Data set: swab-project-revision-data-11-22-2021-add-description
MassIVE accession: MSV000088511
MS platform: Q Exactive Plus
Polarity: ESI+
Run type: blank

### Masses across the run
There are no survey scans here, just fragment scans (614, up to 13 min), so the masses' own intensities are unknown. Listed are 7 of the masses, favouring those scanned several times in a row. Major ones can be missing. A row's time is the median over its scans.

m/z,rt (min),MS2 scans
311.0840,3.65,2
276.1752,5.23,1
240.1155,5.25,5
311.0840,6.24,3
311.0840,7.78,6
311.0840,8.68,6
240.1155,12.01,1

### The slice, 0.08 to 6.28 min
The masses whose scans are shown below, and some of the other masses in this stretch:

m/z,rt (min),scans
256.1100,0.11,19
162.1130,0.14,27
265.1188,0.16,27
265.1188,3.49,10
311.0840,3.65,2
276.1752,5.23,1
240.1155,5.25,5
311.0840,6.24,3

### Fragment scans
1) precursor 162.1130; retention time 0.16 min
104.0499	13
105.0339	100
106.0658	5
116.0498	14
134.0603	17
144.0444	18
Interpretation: Tentative composition C7H16NO3+. A better scan would help confirm this. Some main peaks are unassigned, so the spectrum may be mixed.

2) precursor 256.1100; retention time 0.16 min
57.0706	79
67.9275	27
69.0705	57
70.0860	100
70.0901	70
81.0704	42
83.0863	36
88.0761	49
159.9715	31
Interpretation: Likely inorganic or metal-containing ion. A better scan would help confirm this. Estimated probability 0.78.

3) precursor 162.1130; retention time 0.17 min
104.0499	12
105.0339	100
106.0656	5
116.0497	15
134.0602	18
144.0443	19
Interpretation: Tentative composition C7H16NO3+. A better scan would help confirm this. Some main peaks are unassigned, so the spectrum may be mixed.

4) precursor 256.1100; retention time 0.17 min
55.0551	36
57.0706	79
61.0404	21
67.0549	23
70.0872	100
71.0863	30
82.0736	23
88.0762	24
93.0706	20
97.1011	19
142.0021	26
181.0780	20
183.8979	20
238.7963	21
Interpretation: Likely inorganic or metal-containing ion. A better scan would help confirm this. Estimated probability 0.78.

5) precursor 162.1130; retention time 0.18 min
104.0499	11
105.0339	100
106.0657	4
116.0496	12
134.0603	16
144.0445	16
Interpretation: Composition C7H16NO3+; not identified further. A better scan would help confirm this. Some main peaks are unassigned, so the spectrum may be mixed.

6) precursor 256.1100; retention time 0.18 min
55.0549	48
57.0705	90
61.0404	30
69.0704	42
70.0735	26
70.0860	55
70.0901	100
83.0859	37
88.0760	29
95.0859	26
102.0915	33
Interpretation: Likely inorganic or metal-containing ion. A better scan would help confirm this. Estimated probability 0.78.

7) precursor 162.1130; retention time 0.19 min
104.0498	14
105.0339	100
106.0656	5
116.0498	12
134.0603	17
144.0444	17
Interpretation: Composition C7H16NO3+; not identified further. A better scan would help confirm this. Some main peaks are unassigned, so the spectrum may be mixed.

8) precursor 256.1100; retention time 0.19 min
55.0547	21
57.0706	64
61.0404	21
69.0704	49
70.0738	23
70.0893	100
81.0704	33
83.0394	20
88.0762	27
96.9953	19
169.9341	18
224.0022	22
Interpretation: Likely inorganic or metal-containing ion. A better scan would help confirm this. Estimated probability 0.78.

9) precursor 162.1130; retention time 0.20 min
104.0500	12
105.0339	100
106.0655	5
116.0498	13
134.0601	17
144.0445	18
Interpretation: Composition C7H16NO3+; not identified further. A better scan would help confirm this. Some main peaks are unassigned, so the spectrum may be mixed.

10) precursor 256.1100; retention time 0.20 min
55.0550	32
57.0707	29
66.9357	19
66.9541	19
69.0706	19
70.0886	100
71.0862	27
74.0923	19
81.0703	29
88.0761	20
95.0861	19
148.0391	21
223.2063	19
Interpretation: Likely inorganic or metal-containing ion. A better scan would help confirm this. Estimated probability 0.78.

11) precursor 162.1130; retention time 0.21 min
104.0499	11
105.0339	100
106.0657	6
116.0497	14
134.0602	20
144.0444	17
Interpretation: Composition C7H16NO3+; not identified further. A better scan would help confirm this. Some main peaks are unassigned, so the spectrum may be mixed.

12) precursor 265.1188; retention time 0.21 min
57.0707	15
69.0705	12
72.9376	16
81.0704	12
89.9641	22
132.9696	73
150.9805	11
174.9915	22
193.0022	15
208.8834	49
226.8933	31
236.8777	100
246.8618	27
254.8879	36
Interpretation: Composition C13H17N2O4+; not identified further. A better scan would help confirm this. Some main peaks are unassigned, so the spectrum may be mixed.

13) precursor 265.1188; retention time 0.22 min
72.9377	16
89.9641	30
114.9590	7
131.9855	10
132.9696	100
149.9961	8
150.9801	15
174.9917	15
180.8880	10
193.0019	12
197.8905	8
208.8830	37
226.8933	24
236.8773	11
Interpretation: Composition C13H17N2O4+; not identified further. A better scan would help confirm this. Some main peaks are unassigned, so the spectrum may be mixed.

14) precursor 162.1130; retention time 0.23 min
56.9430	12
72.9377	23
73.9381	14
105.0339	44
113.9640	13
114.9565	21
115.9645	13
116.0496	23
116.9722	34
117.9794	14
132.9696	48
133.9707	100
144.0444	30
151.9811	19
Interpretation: Tentative composition C7H16NO3+. A better scan would help confirm this.

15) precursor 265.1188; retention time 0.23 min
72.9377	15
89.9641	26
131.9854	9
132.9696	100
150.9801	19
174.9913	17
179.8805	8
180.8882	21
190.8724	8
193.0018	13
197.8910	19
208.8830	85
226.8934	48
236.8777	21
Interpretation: Composition C13H17N2O4+; not identified further. A better scan would help confirm this. Some main peaks are unassigned, so the spectrum may be mixed.

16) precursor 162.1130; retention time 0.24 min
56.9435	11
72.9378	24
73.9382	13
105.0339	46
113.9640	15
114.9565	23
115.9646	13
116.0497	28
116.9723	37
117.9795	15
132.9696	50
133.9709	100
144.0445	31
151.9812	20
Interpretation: Composition C7H16NO3+; not identified further. A better scan would help confirm this.

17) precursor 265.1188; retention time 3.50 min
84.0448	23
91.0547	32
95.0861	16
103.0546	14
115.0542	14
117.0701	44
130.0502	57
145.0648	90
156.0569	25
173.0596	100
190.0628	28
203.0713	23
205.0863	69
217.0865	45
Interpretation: Likely formula C13H16N2O4 ([M+H]+, ion C13H17N2O4+). Estimated probability 0.72.
Fragment ions: m/z 205.0863 C12H13O3+ loss of CH4N2O | m/z 203.0713 C12H11O3+ loss of CH6N2O | m/z 190.0628 C11H10O3+• | m/z 173.0596 C11H9O2+ loss of C2H8N2O2 | m/z 156.0569 C11H8O+• | m/z 145.0648 C10H9O+ | m/z 130.0502 C5H8NO3+ | m/z 117.0701 C9H9+ | m/z 115.0542 C9H7+ | m/z 103.0546 C8H7+ | m/z 95.0861 C7H11+ | m/z 91.0547 C7H7+ | m/z 84.0448 C4H6NO+

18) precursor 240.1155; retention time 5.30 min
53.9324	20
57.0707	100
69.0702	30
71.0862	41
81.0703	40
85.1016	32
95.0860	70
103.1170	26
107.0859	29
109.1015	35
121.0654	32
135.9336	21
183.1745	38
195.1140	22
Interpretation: Tentative composition C13H19ClNO+. Estimated probability 0.80.
Fragment ions: m/z 121.0654 C8H9O+ | m/z 109.1015 C8H13+ | m/z 107.0859 C8H11+ | m/z 95.0860 C7H11+ | m/z 85.1016 C6H13+ | m/z 81.0703 C6H9+ | m/z 71.0862 C5H11+ | m/z 69.0702 C5H9+ | m/z 57.0707 C4H9+

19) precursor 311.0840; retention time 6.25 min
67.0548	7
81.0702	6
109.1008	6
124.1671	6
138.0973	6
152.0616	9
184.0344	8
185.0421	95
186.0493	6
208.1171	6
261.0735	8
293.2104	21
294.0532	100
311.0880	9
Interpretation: Low-mass fragments fit 109.1008 C8H13+, 81.0702 C6H9+.

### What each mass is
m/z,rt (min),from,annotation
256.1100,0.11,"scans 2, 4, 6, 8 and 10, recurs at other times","probably an inorganic or metal-containing ion (perhaps background, or a peak's tail)"
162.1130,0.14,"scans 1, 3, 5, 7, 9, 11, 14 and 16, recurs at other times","tentatively C7H16NO3+ (the spectrum may be mixed) (perhaps background, or a peak's tail)"
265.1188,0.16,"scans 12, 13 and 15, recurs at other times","probably C13H17N2O4+ (the spectrum may be mixed) (perhaps background, or a peak's tail)"
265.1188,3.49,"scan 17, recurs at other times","probably C13H16N2O4 [M+H]+ (perhaps background, or a peak's tail)"
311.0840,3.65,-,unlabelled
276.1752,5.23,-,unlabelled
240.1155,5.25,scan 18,tentatively C13H19ClNO+
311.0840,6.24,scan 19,unlabelled